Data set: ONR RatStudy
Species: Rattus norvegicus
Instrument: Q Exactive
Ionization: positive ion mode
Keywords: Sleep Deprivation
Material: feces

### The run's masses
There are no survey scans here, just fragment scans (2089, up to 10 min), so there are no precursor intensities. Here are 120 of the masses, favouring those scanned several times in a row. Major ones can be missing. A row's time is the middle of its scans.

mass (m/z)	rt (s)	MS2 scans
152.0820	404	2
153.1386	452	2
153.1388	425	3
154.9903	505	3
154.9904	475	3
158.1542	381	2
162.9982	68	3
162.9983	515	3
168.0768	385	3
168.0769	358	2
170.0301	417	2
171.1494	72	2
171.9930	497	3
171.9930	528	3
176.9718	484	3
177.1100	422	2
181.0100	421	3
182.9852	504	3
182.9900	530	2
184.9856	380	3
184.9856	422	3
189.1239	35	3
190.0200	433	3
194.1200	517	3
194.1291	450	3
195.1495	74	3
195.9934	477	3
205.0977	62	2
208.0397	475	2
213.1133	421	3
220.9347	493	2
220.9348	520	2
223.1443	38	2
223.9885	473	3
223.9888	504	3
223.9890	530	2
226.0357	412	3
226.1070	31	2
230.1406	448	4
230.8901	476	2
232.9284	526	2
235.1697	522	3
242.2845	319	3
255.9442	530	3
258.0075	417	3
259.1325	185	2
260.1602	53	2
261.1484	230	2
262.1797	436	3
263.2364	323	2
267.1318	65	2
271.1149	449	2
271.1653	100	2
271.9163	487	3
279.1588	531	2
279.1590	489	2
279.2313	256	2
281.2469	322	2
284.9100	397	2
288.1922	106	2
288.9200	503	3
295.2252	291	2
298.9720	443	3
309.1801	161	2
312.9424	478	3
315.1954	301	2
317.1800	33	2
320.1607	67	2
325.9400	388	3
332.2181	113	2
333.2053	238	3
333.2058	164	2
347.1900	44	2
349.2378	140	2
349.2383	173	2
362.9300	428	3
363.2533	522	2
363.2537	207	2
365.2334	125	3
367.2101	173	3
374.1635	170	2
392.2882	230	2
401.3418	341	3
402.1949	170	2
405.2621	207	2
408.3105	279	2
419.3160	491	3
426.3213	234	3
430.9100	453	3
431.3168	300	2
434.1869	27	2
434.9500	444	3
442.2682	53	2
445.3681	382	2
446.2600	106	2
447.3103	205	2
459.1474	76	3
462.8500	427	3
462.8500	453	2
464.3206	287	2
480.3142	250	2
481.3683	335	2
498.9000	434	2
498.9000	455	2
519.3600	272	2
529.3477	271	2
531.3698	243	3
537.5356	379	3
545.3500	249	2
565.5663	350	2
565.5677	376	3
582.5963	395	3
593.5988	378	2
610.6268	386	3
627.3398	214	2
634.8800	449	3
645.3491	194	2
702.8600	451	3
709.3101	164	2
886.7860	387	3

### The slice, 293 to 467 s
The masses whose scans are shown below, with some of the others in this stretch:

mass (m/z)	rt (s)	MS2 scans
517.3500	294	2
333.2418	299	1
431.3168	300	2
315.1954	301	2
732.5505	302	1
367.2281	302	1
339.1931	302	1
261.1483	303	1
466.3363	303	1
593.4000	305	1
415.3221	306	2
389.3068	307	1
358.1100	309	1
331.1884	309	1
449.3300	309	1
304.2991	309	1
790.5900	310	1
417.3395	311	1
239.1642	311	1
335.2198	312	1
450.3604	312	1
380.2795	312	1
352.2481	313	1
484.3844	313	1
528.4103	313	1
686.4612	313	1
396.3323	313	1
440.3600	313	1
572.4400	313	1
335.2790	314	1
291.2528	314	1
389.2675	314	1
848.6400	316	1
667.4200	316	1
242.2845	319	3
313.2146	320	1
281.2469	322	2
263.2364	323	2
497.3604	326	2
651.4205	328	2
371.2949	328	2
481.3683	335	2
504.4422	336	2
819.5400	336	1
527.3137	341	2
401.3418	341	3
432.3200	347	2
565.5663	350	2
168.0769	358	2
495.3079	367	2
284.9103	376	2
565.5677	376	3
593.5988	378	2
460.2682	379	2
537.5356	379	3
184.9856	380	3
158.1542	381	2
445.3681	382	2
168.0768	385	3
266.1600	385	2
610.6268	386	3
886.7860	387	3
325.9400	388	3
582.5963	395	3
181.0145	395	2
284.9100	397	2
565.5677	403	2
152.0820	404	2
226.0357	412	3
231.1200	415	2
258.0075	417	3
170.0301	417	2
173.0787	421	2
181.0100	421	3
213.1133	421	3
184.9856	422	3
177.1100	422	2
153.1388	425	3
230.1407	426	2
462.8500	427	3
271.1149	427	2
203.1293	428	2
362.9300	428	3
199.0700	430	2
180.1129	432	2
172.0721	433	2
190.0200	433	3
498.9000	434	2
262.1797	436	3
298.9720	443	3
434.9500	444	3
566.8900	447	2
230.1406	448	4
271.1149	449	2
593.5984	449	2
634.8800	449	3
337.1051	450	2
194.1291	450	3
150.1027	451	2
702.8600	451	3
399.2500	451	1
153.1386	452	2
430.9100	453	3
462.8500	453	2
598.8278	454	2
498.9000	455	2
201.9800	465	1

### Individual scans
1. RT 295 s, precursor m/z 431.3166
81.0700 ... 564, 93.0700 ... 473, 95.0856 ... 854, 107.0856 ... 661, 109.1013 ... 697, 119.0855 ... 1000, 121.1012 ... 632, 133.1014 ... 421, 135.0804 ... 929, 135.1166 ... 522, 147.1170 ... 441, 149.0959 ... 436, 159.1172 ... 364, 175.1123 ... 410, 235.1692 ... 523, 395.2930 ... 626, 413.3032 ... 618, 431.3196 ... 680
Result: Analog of 9-acetyl-17-hydroxy-10,14-dimethyl-20-oxahexacyclo[11.9.0.0<2,10>.0<4,9>.0<14, 19>.0<19,21>]docosane (CC(=O)C12CCCCC1CC1C3CC4OC45CC(O)CCC5(C)C3CCC12C); mass difference +44.0262, +C2H4O. Likely C27H42O4, observed as [M+H]+. The scaffold is a hypothesis.
Fragment ions:
- 81.0700 C6H9+
- 93.0700 C7H9+
- 95.0856 C7H11+
- 107.0856 C8H11+
- 109.1013 C8H13+
- 119.0855 C9H11+
- 121.1012 C9H13+
- 133.1014 C10H13+
- 135.0804 C9H11O+
- 135.1166 C10H15+
- 147.1170 C11H15+
- 149.0959 C10H13O+
- 159.1172 C12H15+
- 175.1123 C12H15O+
- 235.1692 C15H23O2+
- 395.2930 C27H39O2+ loss of 2 H2O
- 413.3032 C27H41O3+ loss of H2O
- 431.3196 C27H43O4+ (precursor)

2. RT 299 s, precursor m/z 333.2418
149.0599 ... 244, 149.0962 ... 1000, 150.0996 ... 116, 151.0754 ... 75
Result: Composition C21H33O3+; not identified further.
Fragment ions:
- 149.0599 C9H9O2+
- 149.0962 C10H13O+
- 151.0754 C9H11O2+

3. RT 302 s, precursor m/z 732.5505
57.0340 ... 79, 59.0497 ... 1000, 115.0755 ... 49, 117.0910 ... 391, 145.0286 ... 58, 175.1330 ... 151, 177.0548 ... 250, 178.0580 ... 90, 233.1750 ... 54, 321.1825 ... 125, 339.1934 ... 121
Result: Best structure, with high confidence: PPG (12), CC(O)COC(C)COC(C)COC(C)COC(C)COC(C)COC(C)COC(C)COC(C)COC(C)COC(C)COC(C)CO (C36H74O13, [M+NH4]+).
Structure candidates for C36H74O13 [M+NH4]+, most likely first:
- 91% PPG (12), CC(O)COC(C)COC(C)COC(C)COC(C)COC(C)COC(C)COC(C)COC(C)COC(C)COC(C)COC(C)CO
- 9% something else
Fragment ions:
- 57.0340 C3H5O+
- 59.0497 C3H7O+
- 115.0755 C6H11O2+
- 117.0910 C6H13O2+
- 145.0286 C9H5O2+
- 175.1330 C9H19O3+
- 177.0548 C10H9O3+
- 233.1750 C12H25O4+
- 339.1934 C22H27O3+

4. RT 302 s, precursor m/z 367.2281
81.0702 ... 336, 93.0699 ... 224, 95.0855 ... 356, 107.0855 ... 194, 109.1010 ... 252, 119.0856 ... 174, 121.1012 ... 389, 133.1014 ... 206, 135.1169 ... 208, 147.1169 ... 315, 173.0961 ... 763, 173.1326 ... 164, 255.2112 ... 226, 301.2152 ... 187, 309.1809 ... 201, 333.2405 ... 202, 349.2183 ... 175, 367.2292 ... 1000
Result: Composition C24H31O3+; not identified further.
Fragment ions:
- 81.0702 C6H9+
- 93.0699 C7H9+
- 95.0855 C7H11+
- 107.0855 C8H11+
- 109.1010 C8H13+
- 119.0856 C9H11+
- 121.1012 C9H13+
- 133.1014 C10H13+
- 135.1169 C10H15+
- 147.1169 C11H15+
- 173.0961 C12H13O+
- 173.1326 C13H17+
- 255.2112 C19H27+
- 301.2152 C20H29O2+ loss of C4H2O
- 349.2183 C24H29O2+ loss of H2O
- 367.2292 C24H31O3+ (precursor)

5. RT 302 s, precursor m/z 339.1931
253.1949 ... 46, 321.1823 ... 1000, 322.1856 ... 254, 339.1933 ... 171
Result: Ion C20H28NaO3+, likely [M+Na]+ of C20H28O3; structure open.
Structure candidates for C20H28O3 [M+Na]+, most likely first:
- 47% CC(C)(O)c1ccc2c(c1)CCC1C(C)(C(=O)O)CCCC21C
- 10% CC(C)c1ccc2c(c1)C(O)CC1C(C)(C(=O)O)CCCC21C
- 43% something else
Fragment ions:
- 253.1949 C19H25+ loss of CH3NaO3
- 321.1823 C20H26NaO2+ loss of H2O
- 339.1933 C20H28NaO3+ (precursor)

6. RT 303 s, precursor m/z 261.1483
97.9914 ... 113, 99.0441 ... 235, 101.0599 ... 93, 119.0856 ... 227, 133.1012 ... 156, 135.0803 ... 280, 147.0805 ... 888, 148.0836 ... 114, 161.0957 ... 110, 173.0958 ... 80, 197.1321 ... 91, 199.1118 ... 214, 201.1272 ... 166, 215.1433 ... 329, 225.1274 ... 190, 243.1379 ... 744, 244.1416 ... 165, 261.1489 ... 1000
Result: Composition C16H21O3+; not identified further.
Fragment ions:
- 99.0441 C5H7O2+
- 101.0599 C5H9O2+
- 119.0856 C9H11+
- 133.1012 C10H13+
- 135.0803 C9H11O+
- 147.0805 C10H11O+
- 161.0957 C11H13O+
- 173.0958 C12H13O+ loss of C4H8O2
- 197.1321 C15H17+ loss of CH2O2 + H2O
- 199.1118 C14H15O+ loss of C2H6O2
- 201.1272 C14H17O+ loss of C2H4O2
- 215.1433 C15H19O+ loss of CH2O2
- 225.1274 C16H17O+ loss of 2 H2O
- 243.1379 C16H19O2+ loss of H2O
- 261.1489 C16H21O3+ (precursor)

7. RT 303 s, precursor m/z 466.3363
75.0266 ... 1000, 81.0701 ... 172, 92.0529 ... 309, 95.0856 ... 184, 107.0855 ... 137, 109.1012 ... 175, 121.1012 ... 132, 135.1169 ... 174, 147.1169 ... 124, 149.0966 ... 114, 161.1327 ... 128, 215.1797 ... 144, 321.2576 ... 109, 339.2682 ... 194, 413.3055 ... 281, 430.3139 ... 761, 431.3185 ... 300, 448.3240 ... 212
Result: Ion C27H48NO3S+, likely [M+H]+ of C27H47NO3S; structure open. Likely class: Steroids and steroid derivatives.
Structure candidates for C27H47NO3S [M+H]+, most likely first:
- 16% CSCCNC(=O)CCC(C)C1CCC2C3CCC4CC(O)CCC4(C)C3CC(O)C12C
- 11% CSCCNC(=O)CCC(C)C1CCC2C3C(O)CC4CC(O)CCC4(C)C3CCC12C
- 3% CSCCNC(=O)CCC(C)C1CCC2C3CC(O)C4CC(O)CCC4(C)C3CCC12C (in silico)
- 70% something else
Fragment ions:
- 75.0266 C3H7S+
- 81.0701 C6H9+
- 92.0529 C3H10NS+
- 95.0856 C7H11+
- 107.0855 C8H11+
- 109.1012 C8H13+
- 121.1012 C9H13+
- 135.1169 C10H15+
- 147.1169 C11H15+
- 149.0966 C10H13O+
- 161.1327 C12H17+
- 215.1797 C16H23+
- 321.2576 C24H33+
- 339.2682 C24H35O+
- 413.3055 C24H45O3S+ loss of C3H3N
- 430.3139 C27H44NOS+ loss of 2 H2O
- 448.3240 C27H46NO2S+ loss of H2O

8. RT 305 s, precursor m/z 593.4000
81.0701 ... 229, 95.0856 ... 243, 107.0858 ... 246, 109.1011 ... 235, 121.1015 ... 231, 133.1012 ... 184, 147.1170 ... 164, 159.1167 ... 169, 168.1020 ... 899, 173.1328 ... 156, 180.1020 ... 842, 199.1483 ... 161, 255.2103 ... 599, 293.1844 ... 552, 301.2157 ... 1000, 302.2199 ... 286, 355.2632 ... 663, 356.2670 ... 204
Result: Low-mass fragments fit 173.1328 C13H17+, 159.1167 C12H15+, 147.1170 C11H15+, 133.1012 C10H13+, 121.1015 C9H13+, 109.1011 C8H13+, 107.0858 C8H11+, 95.0856 C7H11+, 81.0701 C6H9+. Ranked ion formulas (unconfirmed): C29H57N2O10+, score 0.15.

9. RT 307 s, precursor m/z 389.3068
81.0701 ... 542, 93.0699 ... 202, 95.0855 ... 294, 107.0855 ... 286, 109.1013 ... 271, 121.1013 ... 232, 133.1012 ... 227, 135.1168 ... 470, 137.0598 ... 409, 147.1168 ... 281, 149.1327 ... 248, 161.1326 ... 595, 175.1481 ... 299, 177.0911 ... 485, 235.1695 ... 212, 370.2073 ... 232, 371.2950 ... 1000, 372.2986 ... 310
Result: Composition C25H41O3+; not identified further. Likely class: Steroids and steroid derivatives. A better scan would help confirm this.
Fragment ions:
- 81.0701 C6H9+
- 93.0699 C7H9+
- 95.0855 C7H11+
- 107.0855 C8H11+
- 109.1013 C8H13+
- 121.1013 C9H13+
- 133.1012 C10H13+
- 135.1168 C10H15+
- 137.0598 C8H9O2+
- 147.1168 C11H15+
- 149.1327 C11H17+
- 161.1326 C12H17+
- 175.1481 C13H19+
- 177.0911 C11H13O2+
- 235.1695 C15H23O2+
- 371.2950 C25H39O2+ loss of H2O

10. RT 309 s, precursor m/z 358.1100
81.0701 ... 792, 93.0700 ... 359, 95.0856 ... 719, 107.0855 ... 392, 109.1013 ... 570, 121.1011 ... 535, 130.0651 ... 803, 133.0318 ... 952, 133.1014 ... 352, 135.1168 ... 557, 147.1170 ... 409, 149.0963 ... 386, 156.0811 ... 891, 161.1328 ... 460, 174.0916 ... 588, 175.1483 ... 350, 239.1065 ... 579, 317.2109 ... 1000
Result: Low-mass fragments fit 161.1328 C12H17+, 156.0811 C11H10N+, 147.1170 C11H15+, 135.1168 C10H15+, 133.1014 C10H13+, 130.0651 C9H8N+, 121.1011 C9H13+, 109.1013 C8H13+, 107.0855 C8H11+, 95.0856 C7H11+, 93.0700 C7H9+, 81.0701 C6H9+. Commonly read as 130.0651 (indole methylene), though other structures fit.

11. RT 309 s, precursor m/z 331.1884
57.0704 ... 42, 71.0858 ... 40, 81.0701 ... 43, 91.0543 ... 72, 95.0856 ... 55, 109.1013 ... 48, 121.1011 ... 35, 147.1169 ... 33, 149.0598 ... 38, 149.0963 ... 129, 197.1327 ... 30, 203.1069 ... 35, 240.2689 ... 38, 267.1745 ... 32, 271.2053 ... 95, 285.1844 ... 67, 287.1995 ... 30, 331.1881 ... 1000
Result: Best ion formula, uncertain: C20H27O4+. A better scan would help confirm this.
Structure candidates for C20H26O4 [M+H]+, most likely first:
- 20% 15-Hydroxy-7-oxodehydroabietic acid, CC(C)(O)c1ccc2c(c1)C(=O)CC1C(C)(C(=O)O)CCCC21C
- 8% CC1(C(=O)O)CCCC2(C)C1CCC1(C)c3cocc3C(=O)CC12
- 72% something else
Fragment ions:
- 57.0704 C4H9+
- 71.0858 C5H11+
- 81.0701 C6H9+
- 91.0543 C7H7+
- 95.0856 C7H11+
- 109.1013 C8H13+
- 121.1011 C9H13+
- 147.1169 C11H15+
- 149.0598 C9H9O2+
- 149.0963 C10H13O+
- 197.1327 C15H17+
- 203.1069 C13H15O2+
- 267.1745 C19H23O+ loss of CH2O2 + H2O
- 285.1844 C19H25O2+ loss of CH2O2
- 287.1995 C19H27O2+ loss of CO2
- 331.1881 C20H27O4+ (precursor)

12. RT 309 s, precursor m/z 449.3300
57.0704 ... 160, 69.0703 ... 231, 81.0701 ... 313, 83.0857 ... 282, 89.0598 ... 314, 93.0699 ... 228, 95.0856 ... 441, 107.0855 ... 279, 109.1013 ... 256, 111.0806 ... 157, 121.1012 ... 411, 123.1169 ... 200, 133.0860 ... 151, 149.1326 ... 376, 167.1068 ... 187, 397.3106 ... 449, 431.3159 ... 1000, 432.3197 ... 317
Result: Best ion formula, uncertain: C27H45O5+. Another ion of the same compound would help confirm this.
Fragment ions:
- 57.0704 C4H9+
- 69.0703 C5H9+
- 81.0701 C6H9+
- 83.0857 C6H11+
- 93.0699 C7H9+
- 95.0856 C7H11+
- 107.0855 C8H11+
- 109.1013 C8H13+
- 111.0806 C7H11O+
- 121.1012 C9H13+
- 123.1169 C9H15+
- 149.1326 C11H17+
- 167.1068 C10H15O2+
- 431.3159 C27H43O4+ loss of H2O

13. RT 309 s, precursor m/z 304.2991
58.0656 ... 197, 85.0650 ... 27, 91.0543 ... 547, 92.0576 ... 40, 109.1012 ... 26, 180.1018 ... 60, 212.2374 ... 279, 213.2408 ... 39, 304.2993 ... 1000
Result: [M]+ of C21H38N; a weak lead is Benzododecinium, CCCCCCCCCCCC[N+](C)(C)Cc1ccccc1 or something close to it. Likely class: Benzene and substituted derivatives.
Fragment ions:
- 58.0656 C3H8N+
- 91.0543 C7H7+
- 109.1012 C8H13+
- 212.2374 C14H30N+ loss of C7H8
- 304.2993 C21H38N+ (precursor)

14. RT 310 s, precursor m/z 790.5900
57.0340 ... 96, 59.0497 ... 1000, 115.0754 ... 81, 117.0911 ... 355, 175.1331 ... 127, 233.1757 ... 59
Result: Likely CC(O)COC(C)COC(C)COC(C)COC(C)COC(C)COC(C)COC(C)COC(C)COC(C)COC(C)COC(C)COC(C)CO (C39H80O14, [M+NH4]+). Likely class: Organooxygen compounds.
Structure candidates for C39H80O14 [M+NH4]+, most likely first:
- 77% CC(O)COC(C)COC(C)COC(C)COC(C)COC(C)COC(C)COC(C)COC(C)COC(C)COC(C)COC(C)COC(C)CO
- 23% something else
Fragment ions:
- 57.0340 C3H5O+
- 59.0497 C3H7O+
- 115.0754 C6H11O2+
- 117.0911 C6H13O2+
- 175.1331 C9H19O3+
- 233.1757 C12H25O4+

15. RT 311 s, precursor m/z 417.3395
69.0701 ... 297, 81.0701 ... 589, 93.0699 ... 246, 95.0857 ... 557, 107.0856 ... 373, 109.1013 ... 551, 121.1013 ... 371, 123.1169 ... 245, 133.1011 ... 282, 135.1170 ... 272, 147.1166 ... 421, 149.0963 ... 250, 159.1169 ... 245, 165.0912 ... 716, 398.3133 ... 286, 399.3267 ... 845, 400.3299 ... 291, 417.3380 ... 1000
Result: Best ion formula, uncertain: C27H45O3+. A better scan would help confirm this.
Fragment ions:
- 69.0701 C5H9+
- 81.0701 C6H9+
- 93.0699 C7H9+
- 95.0857 C7H11+
- 107.0856 C8H11+
- 109.1013 C8H13+
- 121.1013 C9H13+
- 123.1169 C9H15+
- 133.1011 C10H13+
- 135.1170 C10H15+
- 147.1166 C11H15+
- 149.0963 C10H13O+
- 159.1169 C12H15+
- 165.0912 C10H13O2+
- 399.3267 C27H43O2+ loss of H2O
- 417.3380 C27H45O3+ (precursor)

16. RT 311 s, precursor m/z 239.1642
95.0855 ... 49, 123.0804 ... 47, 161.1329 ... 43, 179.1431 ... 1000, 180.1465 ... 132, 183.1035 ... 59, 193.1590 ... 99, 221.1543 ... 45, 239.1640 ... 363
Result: [M+H]+ of C14H22O3; a weak lead is 3,4-Dimethyl-5-pentyl-2-furanpropanoic acid, CCCCCc1oc(CCC(=O)O)c(C)c1C or something close to it.
Structure candidates for C14H22O3 [M+H]+, most likely first:
- 42% 3,4-Dimethyl-5-pentyl-2-furanpropanoic acid, CCCCCc1oc(CCC(=O)O)c(C)c1C
- 58% something else
Fragment ions:
- 95.0855 C7H11+
- 123.0804 C8H11O+
- 161.1329 C12H17+ loss of C2H6O3
- 179.1431 C12H19O+ loss of C2H4O2
- 193.1590 C13H21O+ loss of CH2O2
- 221.1543 C14H21O2+ loss of H2O
- 239.1640 C14H23O3+ (precursor)

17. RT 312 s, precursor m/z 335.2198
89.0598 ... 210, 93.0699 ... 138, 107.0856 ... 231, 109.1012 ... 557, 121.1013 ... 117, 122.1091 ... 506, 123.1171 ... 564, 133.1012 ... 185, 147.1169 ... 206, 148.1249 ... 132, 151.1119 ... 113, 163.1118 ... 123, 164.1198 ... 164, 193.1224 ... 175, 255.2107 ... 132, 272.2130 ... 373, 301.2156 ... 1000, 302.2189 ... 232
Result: Ion C20H31O4+, likely [M+H]+ of C20H30O4; structure open.
Structure candidates for C20H30O4 [M+H]+, most likely first:
- 12% 9,13-Epidioxy-8(14)-abieten-18-oic acid, CC(C)C12C=C3CCC4C(C)(C(=O)O)CCCC4(C)C3(CC1)OO2
- 5% CC(C)(OO)C1=CC2=CCC3C(C)(C(=O)O)CCCC3(C)C2CC1
- 4% CC(C)C1=CC23CCC4C(C)(C(=O)O)CCCC4(C)C2CC1OO3
- 79% something else
Fragment ions:
- 93.0699 C7H9+
- 107.0856 C8H11+
- 109.1012 C8H13+
- 121.1013 C9H13+
- 123.1171 C9H15+
- 133.1012 C10H13+
- 147.1169 C11H15+
- 148.1249 C11H16+•
- 151.1119 C10H15O+
- 163.1118 C11H15O+
- 164.1198 C11H16O+•
- 193.1224 C12H17O2+
- 255.2107 C19H27+ loss of CH4O4
- 272.2130 C19H28O+•

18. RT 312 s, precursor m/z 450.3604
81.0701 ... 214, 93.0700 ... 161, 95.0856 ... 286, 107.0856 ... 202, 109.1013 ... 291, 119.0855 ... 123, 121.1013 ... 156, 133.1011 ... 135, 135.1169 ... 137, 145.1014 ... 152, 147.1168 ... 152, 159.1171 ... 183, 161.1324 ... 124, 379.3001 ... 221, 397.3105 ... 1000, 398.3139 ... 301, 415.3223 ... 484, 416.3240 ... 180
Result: Ion C27H48NO4+, likely [M+NH4]+ of C27H44O4; structure open. Likely class: Steroids and steroid derivatives.
Structure candidates for C27H44O4 [M+NH4]+, most likely first:
- 17% 3beta,7alpha-Dihydroxy-5-cholestenoate, CC(CCCC(C)C1CCC2C3C(O)C=C4CC(O)CCC4(C)C3CCC12C)C(=O)O
- 3% CC(CCCC(C)C1CCC2C3=CCC4CC(O)CCC4(C)C3CC(O)C21C)C(=O)O (in silico)
- 80% something else
Fragment ions:
- 81.0701 C6H9+
- 93.0700 C7H9+
- 95.0856 C7H11+
- 107.0856 C8H11+
- 109.1013 C8H13+
- 119.0855 C9H11+
- 121.1013 C9H13+
- 133.1011 C10H13+
- 135.1169 C10H15+
- 145.1014 C11H13+
- 147.1168 C11H15+
- 159.1171 C12H15+
- 161.1324 C12H17+
- 379.3001 C27H39O+
- 397.3105 C27H41O2+ loss of 2 H2O + NH3
- 415.3223 C27H43O3+ loss of H2O + NH3

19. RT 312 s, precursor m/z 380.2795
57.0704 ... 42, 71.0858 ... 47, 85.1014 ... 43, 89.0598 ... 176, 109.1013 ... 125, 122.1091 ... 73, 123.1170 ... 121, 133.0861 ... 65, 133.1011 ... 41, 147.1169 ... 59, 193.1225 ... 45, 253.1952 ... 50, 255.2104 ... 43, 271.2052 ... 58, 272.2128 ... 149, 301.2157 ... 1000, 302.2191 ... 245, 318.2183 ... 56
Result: Ion C22H38NO4+, likely [M+NH4]+ of C22H34O4; structure open. Likely class: Prenol lipids.
Fragment ions:
- 57.0704 C4H9+
- 71.0858 C5H11+
- 85.1014 C6H13+
- 109.1013 C8H13+
- 123.1170 C9H15+
- 133.1011 C10H13+
- 147.1169 C11H15+
- 193.1225 C12H17O2+
- 253.1952 C19H25+
- 255.2104 C19H27+
- 271.2052 C19H27O+
- 272.2128 C19H28O+•
- 301.2157 C20H29O2+

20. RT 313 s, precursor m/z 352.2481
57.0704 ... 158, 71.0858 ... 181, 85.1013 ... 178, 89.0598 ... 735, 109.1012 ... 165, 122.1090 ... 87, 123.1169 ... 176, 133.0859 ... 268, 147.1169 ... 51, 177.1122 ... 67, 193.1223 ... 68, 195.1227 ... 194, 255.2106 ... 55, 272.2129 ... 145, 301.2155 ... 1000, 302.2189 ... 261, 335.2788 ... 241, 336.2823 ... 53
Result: Elutes with scan 17, and together they fit one molecule, C20H30O4, as [M+H]+ there and [M+NH4]+ here. The ion is then C20H34NO4+.
Structure candidates for C20H30O4 [M+NH4]+, most likely first:
- 7% CC(C)(OO)C1=CC2=CCC3C(C)(C(=O)O)CCCC3(C)C2CC1
- 6% 9,13-Epidioxy-8(14)-abieten-18-oic acid, CC(C)C12C=C3CCC4C(C)(C(=O)O)CCCC4(C)C3(CC1)OO2
- 4% CC(C)C1=CC23CCC4C(C)(C(=O)O)CCCC4(C)C2CC1OO3
- 83% something else
Fragment ions:
- 57.0704 C4H9+
- 71.0858 C5H11+
- 85.1013 C6H13+
- 109.1012 C8H13+
- 123.1169 C9H15+
- 147.1169 C11H15+
- 193.1223 C12H17O2+
- 255.2106 C19H27+
- 272.2129 C19H28O+•

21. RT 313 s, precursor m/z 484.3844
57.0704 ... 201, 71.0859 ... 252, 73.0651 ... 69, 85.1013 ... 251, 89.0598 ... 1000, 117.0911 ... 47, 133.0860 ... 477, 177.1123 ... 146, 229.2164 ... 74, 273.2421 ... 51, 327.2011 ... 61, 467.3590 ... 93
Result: [M+NH4]+ of C24H50O8; a weak lead is CCCCCCCCCCOCCOCCOCCOCCOCCOCCOCCO or something close to it. Likely class: Organooxygen compounds.
Fragment ions:
- 57.0704 C4H9+
- 71.0859 C5H11+
- 73.0651 C4H9O+
- 85.1013 C6H13+
- 89.0598 C4H9O2+
- 117.0911 C6H13O2+
- 133.0860 C6H13O3+
- 177.1123 C8H17O4+
- 229.2164 C14H29O2+
- 327.2011 C14H31O8+
- 467.3590 C24H51O8+ loss of NH3

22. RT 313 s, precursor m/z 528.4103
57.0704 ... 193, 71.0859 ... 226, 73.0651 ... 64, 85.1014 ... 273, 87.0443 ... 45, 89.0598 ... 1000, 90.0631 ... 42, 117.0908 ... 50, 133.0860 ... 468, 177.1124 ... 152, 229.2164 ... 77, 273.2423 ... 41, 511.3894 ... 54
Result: [M+NH4]+ of C26H54O9; probably CCCCCCCCCCOCCOCCOCCOCCOCCOCCOCCOCCO or a near isomer. Likely class: Organooxygen compounds.
Fragment ions:
- 57.0704 C4H9+
- 71.0859 C5H11+
- 73.0651 C4H9O+
- 85.1014 C6H13+
- 87.0443 C4H7O2+
- 89.0598 C4H9O2+
- 117.0908 C6H13O2+
- 133.0860 C6H13O3+
- 177.1124 C8H17O4+
- 229.2164 C14H29O2+
- 273.2423 C16H33O3+

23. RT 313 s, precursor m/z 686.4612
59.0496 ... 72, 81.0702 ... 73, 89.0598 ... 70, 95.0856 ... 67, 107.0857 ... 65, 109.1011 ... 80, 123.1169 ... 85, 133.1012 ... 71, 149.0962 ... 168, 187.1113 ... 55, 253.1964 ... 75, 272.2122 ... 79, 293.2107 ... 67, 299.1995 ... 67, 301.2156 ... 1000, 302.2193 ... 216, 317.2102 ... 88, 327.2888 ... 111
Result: Comes out with scan 17, and the two masses fit one molecule, C20H30O4, as [M+H]+ there and [2M+NH4]+ here. So this ion is probably C40H64NO8+.
Fragment ions:
- 59.0496 C3H7O+
- 81.0702 C6H9+
- 95.0856 C7H11+
- 107.0857 C8H11+
- 109.1011 C8H13+
- 123.1169 C9H15+
- 133.1012 C10H13+
- 149.0962 C10H13O+
- 187.1113 C13H15O+
- 253.1964 C19H25+
- 293.2107 C18H29O3+
- 299.1995 C20H27O2+
- 301.2156 C20H29O2+
- 317.2102 C20H29O3+
- 327.2888 C20H39O3+

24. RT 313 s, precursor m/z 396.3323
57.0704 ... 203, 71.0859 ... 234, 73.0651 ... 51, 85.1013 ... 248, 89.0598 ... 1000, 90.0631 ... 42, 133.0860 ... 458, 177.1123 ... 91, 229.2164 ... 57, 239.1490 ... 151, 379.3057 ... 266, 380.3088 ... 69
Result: [M+NH4]+ of C20H42O6; a weak lead is 2-[2-[2-[2-(2-decoxyethoxy)ethoxy]ethoxy]ethoxy]ethanol, CCCCCCCCCCOCCOCCOCCOCCOCCO or something close to it.
Fragment ions:
- 57.0704 C4H9+
- 71.0859 C5H11+
- 73.0651 C4H9O+
- 85.1013 C6H13+
- 89.0598 C4H9O2+
- 133.0860 C6H13O3+
- 177.1123 C8H17O4+
- 239.1490 C10H23O6+
- 379.3057 C20H43O6+ loss of NH3

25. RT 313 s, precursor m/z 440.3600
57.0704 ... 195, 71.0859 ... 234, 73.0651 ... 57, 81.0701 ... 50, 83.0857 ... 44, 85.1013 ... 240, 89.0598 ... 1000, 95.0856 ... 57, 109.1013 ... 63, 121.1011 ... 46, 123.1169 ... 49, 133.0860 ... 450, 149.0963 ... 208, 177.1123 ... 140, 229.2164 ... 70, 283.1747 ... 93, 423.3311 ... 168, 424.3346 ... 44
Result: [M+NH4]+ of C22H46O7; a weak lead is CCCCCCCCCCOCCOCCOCCOCCOCCOCCO or something close to it.
Fragment ions:
- 57.0704 C4H9+
- 71.0859 C5H11+
- 73.0651 C4H9O+
- 81.0701 C6H9+
- 83.0857 C6H11+
- 85.1013 C6H13+
- 89.0598 C4H9O2+
- 95.0856 C7H11+
- 109.1013 C8H13+
- 121.1011 C9H13+
- 123.1169 C9H15+
- 133.0860 C6H13O3+
- 149.0963 C10H13O+
- 177.1123 C8H17O4+
- 229.2164 C14H29O2+
- 283.1747 C12H27O7+
- 423.3311 C22H47O7+ loss of NH3

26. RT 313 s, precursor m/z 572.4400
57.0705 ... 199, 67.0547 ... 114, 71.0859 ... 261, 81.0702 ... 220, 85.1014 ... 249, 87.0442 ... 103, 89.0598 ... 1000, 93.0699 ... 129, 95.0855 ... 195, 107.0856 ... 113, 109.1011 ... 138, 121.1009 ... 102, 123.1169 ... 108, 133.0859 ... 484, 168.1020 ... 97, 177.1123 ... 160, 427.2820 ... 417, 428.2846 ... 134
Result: [M+NH4]+ of C28H58O10; a weak lead is CCCCCCCCCCOCCOCCOCCOCCOCCOCCOCCOCCOCCO or something close to it. Likely class: Organooxygen compounds.
Fragment ions:
- 57.0705 C4H9+
- 67.0547 C5H7+
- 71.0859 C5H11+
- 81.0702 C6H9+
- 85.1014 C6H13+
- 87.0442 C4H7O2+
- 89.0598 C4H9O2+
- 93.0699 C7H9+
- 95.0855 C7H11+
- 107.0856 C8H11+
- 109.1011 C8H13+
- 121.1009 C9H13+
- 123.1169 C9H15+
- 133.0859 C6H13O3+
- 168.1020 C9H14NO2+
- 177.1123 C8H17O4+

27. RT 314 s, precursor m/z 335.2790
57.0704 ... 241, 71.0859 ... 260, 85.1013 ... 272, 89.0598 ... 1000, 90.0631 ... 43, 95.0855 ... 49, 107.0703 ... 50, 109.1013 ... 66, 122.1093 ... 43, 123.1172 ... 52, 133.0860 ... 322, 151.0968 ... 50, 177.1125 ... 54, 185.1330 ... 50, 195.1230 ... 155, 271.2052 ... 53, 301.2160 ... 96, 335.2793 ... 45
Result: [M+H]+ of C18H38O5; a weak lead is 2-[2-[2-(2-decoxyethoxy)ethoxy]ethoxy]ethanol, CCCCCCCCCCOCCOCCOCCOCCO or something close to it. Likely class: Organooxygen compounds.
Fragment ions:
- 57.0704 C4H9+
- 71.0859 C5H11+
- 85.1013 C6H13+
- 95.0855 C7H11+
- 107.0703 C4H11O3+
- 109.1013 C8H13+
- 123.1172 C9H15+
- 151.0968 C6H15O4+
- 195.1230 C8H19O5+
- 335.2793 C18H39O5+ (precursor)

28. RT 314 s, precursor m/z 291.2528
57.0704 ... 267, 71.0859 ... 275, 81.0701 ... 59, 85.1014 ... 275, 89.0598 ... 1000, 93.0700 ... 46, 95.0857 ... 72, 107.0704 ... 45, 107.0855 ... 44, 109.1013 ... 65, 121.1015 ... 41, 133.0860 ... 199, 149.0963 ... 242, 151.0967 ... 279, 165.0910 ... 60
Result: [M+H]+ of C16H34O4; a weak lead is 2-[2-(2-decoxyethoxy)ethoxy]ethanol, CCCCCCCCCCOCCOCCOCCO or something close to it.
Fragment ions:
- 57.0704 C4H9+
- 71.0859 C5H11+
- 81.0701 C6H9+
- 85.1014 C6H13+
- 93.0700 C7H9+
- 95.0857 C7H11+
- 107.0704 C4H11O3+
- 107.0855 C8H11+
- 109.1013 C8H13+
- 121.1015 C9H13+
- 151.0967 C6H15O4+

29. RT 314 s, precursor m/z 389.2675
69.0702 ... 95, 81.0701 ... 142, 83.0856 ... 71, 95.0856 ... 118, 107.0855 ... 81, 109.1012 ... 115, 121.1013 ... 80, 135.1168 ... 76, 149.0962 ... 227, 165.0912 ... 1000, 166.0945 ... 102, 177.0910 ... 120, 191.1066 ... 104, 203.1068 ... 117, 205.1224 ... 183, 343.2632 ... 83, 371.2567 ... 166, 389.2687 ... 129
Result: Ion C24H37O4+, likely [M+H]+ of C24H36O4; structure open. Likely class: Prenol lipids.
Structure candidates for C24H36O4 [M+H]+, most likely first:
- 15% CC(=CCCC(C)CCCC1(C)CCc2c(C)c(O)c(C)c(C)c2O1)C(=O)O (in silico)
- 85% something else
Fragment ions:
- 69.0702 C5H9+
- 81.0701 C6H9+
- 83.0856 C6H11+
- 95.0856 C7H11+
- 107.0855 C8H11+
- 109.1012 C8H13+
- 121.1013 C9H13+
- 135.1168 C10H15+
- 149.0962 C10H13O+
- 165.0912 C10H13O2+
- 177.0910 C11H13O2+
- 191.1066 C12H15O2+
- 203.1068 C13H15O2+
- 205.1224 C13H17O2+
- 343.2632 C23H35O2+ loss of CH2O2
- 371.2567 C24H35O3+ loss of H2O
- 389.2687 C24H37O4+ (precursor)

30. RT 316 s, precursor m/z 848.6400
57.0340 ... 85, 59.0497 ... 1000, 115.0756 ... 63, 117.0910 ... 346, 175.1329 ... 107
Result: Low-mass fragments fit 59.0497 C3H7O+, 57.0340 C3H5O+.

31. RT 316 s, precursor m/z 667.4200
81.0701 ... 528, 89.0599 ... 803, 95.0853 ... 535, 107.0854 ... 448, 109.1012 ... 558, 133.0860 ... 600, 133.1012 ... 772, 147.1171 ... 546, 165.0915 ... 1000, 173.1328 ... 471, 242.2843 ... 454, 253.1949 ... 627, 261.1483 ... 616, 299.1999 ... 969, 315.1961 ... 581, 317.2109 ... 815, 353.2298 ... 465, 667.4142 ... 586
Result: Low-mass fragments fit 173.1328 C13H17+, 147.1171 C11H15+, 133.1012 C10H13+, 109.1012 C8H13+, 107.0854 C8H11+, 95.0853 C7H11+, 89.0599 C4H9O2+, 81.0701 C6H9+. Commonly read as 89.0599 (polyethylene glycol unit), though other structures fit. Ranked ion formulas (unconfirmed): C40H59O8+, score 0.17.

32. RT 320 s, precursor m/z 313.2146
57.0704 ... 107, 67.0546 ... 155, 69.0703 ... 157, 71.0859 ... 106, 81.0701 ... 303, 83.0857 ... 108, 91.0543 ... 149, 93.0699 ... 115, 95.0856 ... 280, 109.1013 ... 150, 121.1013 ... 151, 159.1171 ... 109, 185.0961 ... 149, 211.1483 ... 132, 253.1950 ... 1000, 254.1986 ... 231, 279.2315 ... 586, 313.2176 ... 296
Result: Best ion formula, uncertain: C21H29O2+. A better scan would help confirm this.
Fragment ions:
- 57.0704 C4H9+
- 67.0546 C5H7+
- 69.0703 C5H9+
- 71.0859 C5H11+
- 81.0701 C6H9+
- 83.0857 C6H11+
- 91.0543 C7H7+
- 93.0699 C7H9+
- 95.0856 C7H11+
- 109.1013 C8H13+
- 121.1013 C9H13+
- 159.1171 C12H15+
- 185.0961 C13H13O+
- 211.1483 C16H19+
- 253.1950 C19H25+ loss of C2H4O2
- 313.2176 C21H29O2+ (precursor)

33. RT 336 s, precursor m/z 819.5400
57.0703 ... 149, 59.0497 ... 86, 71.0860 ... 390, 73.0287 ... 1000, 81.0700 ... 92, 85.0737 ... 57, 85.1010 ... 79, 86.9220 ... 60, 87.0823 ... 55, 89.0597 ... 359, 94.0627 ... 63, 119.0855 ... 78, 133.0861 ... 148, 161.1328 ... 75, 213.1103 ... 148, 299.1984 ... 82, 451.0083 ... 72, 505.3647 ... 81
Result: Low-mass fragments fit 161.1328 C12H17+, 119.0855 C9H11+, 89.0597 C4H9O2+, 85.1010 C6H13+, 81.0700 C6H9+, 73.0287 C3H5O2+, 71.0860 C5H11+, 59.0497 C3H7O+, 57.0703 C4H9+. Commonly read as 89.0597 (polyethylene glycol unit), though other structures fit.

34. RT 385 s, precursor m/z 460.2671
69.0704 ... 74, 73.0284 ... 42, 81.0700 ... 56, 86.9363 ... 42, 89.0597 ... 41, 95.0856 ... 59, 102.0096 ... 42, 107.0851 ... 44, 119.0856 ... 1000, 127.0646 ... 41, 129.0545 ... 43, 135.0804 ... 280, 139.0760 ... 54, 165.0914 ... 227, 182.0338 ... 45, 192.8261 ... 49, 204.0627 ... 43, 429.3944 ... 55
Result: Best ion formula, uncertain: C26H38NO6+.
Fragment ions:
- 69.0704 C5H9+
- 73.0284 C3H5O2+
- 81.0700 C6H9+
- 95.0856 C7H11+
- 107.0851 C8H11+
- 119.0856 C9H11+
- 129.0545 C6H9O3+
- 135.0804 C9H11O+
- 139.0760 C8H11O2+
- 165.0914 C10H13O2+

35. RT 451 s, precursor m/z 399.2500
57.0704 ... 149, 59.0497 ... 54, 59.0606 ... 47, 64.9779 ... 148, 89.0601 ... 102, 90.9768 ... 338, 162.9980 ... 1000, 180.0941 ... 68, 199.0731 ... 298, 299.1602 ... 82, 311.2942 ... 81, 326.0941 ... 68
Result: Best ion formula, uncertain: C18H40O7P+. Much of the strong signal is not assigned to this ion.

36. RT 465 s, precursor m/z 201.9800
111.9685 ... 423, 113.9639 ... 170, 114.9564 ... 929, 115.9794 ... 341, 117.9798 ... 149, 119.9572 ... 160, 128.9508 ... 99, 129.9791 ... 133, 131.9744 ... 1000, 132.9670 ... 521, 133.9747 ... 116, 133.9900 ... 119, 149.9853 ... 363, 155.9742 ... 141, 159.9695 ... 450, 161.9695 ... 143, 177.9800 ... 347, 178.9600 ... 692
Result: Precursor loses C2H2O to 159.9695, CH2O2 to 155.9742, C3H2O3 to 115.9794.

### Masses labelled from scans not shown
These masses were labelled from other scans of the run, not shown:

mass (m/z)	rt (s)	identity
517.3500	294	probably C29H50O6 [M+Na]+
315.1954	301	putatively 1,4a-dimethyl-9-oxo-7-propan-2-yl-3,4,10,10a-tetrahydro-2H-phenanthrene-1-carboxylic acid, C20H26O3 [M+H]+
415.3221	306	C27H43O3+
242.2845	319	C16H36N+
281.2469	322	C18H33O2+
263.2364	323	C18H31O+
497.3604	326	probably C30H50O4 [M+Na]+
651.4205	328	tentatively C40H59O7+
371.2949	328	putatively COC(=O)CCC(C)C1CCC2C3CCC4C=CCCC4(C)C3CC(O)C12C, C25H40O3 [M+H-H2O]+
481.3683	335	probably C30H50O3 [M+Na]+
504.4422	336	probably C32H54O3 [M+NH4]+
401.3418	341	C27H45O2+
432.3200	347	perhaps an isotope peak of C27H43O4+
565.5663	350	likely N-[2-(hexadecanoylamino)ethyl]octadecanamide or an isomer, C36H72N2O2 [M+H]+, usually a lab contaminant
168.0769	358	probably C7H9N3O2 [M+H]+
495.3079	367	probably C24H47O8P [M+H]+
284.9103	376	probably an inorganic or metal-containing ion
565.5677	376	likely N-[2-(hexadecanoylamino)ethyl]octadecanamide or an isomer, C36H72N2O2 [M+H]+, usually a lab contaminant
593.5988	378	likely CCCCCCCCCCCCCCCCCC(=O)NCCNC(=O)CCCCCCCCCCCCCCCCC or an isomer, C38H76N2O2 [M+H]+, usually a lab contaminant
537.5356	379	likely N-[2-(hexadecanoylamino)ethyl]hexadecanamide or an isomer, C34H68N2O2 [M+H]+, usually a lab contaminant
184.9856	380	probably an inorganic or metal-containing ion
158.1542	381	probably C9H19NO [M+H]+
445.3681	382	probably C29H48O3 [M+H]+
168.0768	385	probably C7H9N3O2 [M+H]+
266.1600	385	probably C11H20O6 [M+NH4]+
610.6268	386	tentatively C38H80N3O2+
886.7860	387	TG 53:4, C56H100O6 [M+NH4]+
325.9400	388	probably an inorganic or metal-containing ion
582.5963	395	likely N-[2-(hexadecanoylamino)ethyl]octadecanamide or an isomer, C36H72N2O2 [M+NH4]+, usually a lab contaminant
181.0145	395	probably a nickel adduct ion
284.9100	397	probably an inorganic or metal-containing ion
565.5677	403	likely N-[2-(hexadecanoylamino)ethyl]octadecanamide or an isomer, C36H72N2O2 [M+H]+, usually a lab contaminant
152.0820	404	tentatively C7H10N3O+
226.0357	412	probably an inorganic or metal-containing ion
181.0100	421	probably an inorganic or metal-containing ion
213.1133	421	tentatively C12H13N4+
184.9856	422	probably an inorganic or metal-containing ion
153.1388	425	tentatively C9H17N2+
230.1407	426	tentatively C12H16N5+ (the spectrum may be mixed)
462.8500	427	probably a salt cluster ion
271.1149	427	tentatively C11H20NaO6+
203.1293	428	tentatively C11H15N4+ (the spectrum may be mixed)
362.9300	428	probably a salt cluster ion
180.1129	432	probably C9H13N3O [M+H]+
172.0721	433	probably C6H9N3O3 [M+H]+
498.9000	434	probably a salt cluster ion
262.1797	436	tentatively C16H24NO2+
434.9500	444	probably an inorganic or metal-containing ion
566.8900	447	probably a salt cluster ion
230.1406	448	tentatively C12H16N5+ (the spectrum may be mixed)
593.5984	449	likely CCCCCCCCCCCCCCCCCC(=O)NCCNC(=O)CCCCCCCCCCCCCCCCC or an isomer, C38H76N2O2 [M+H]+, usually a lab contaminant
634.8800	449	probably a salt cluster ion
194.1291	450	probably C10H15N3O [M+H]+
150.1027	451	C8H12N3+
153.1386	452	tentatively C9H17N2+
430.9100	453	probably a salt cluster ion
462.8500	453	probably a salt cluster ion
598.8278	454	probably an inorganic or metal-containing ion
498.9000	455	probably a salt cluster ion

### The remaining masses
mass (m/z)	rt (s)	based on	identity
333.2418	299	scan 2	C21H33O3+
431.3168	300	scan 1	probably C27H42O4 [M+H]+
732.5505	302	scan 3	PPG (12), C36H74O13 [M+NH4]+, usually a lab contaminant
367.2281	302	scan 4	C24H31O3+
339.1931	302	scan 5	probably C20H28O3 [M+Na]+
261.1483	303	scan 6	C16H21O3+
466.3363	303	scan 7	probably C27H47NO3S [M+H]+
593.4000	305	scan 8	unknown
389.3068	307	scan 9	probably C25H41O3+
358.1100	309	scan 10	unknown
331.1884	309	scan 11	tentatively C20H27O4+
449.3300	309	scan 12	tentatively C27H45O5+
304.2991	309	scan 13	tentatively Benzododecinium or an isomer, C21H38N [M]+, usually a lab contaminant
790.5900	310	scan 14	likely CC(O)COC(C)COC(C)COC(C)COC(C)COC(C)COC(C)COC(C)COC(C)COC(C)COC(C)COC(C)COC(C)CO, C39H80O14 [M+NH4]+, usually a lab contaminant
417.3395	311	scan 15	tentatively C27H45O3+
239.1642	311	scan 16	tentatively 3,4-Dimethyl-5-pentyl-2-furanpropanoic acid or an isomer, C14H22O3 [M+H]+
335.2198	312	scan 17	probably C20H30O4 [M+H]+
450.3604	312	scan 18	probably C27H44O4 [M+NH4]+
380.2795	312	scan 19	probably C22H34O4 [M+NH4]+
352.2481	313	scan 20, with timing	probably [M+NH4]+ of the molecule that gives 335.2198 (C20H30O4)
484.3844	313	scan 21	tentatively CCCCCCCCCCOCCOCCOCCOCCOCCOCCOCCO or an isomer, C24H50O8 [M+NH4]+, usually a lab contaminant
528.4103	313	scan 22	likely CCCCCCCCCCOCCOCCOCCOCCOCCOCCOCCOCCO or an isomer, C26H54O9 [M+NH4]+, usually a lab contaminant
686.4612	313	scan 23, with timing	probably [2M+NH4]+ of the molecule that gives 335.2198 (C20H30O4)
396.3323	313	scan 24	tentatively 2-[2-[2-[2-(2-decoxyethoxy)ethoxy]ethoxy]ethoxy]ethanol or an isomer, C20H42O6 [M+NH4]+, usually a lab contaminant
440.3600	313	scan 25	tentatively CCCCCCCCCCOCCOCCOCCOCCOCCOCCO or an isomer, C22H46O7 [M+NH4]+, usually a lab contaminant
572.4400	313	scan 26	tentatively CCCCCCCCCCOCCOCCOCCOCCOCCOCCOCCOCCOCCO or an isomer, C28H58O10 [M+NH4]+, usually a lab contaminant
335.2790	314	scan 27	tentatively 2-[2-[2-(2-decoxyethoxy)ethoxy]ethoxy]ethanol or an isomer, C18H38O5 [M+H]+, usually a lab contaminant
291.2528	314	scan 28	tentatively 2-[2-(2-decoxyethoxy)ethoxy]ethanol or an isomer, C16H34O4 [M+H]+, usually a lab contaminant
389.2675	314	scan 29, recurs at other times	probably C24H36O4 [M+H]+ (perhaps background, or a peak's tail)
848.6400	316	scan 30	unknown
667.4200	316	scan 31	unknown
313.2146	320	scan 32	tentatively C21H29O2+
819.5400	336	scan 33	unknown
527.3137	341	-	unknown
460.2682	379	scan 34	tentatively C26H38NO6+
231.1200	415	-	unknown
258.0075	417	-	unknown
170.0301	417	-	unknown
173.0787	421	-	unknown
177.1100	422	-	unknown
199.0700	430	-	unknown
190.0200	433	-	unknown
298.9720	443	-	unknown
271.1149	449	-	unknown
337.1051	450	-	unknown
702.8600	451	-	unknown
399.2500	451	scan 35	tentatively C18H40O7P+ (the spectrum may be mixed)
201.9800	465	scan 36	unknown

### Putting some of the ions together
- At 312 s, 3 masses probably come from one molecule, C20H30O4: 335.2198 [M+H]+, 352.2481 [M+NH4]+ and 686.4612 [2M+NH4]+.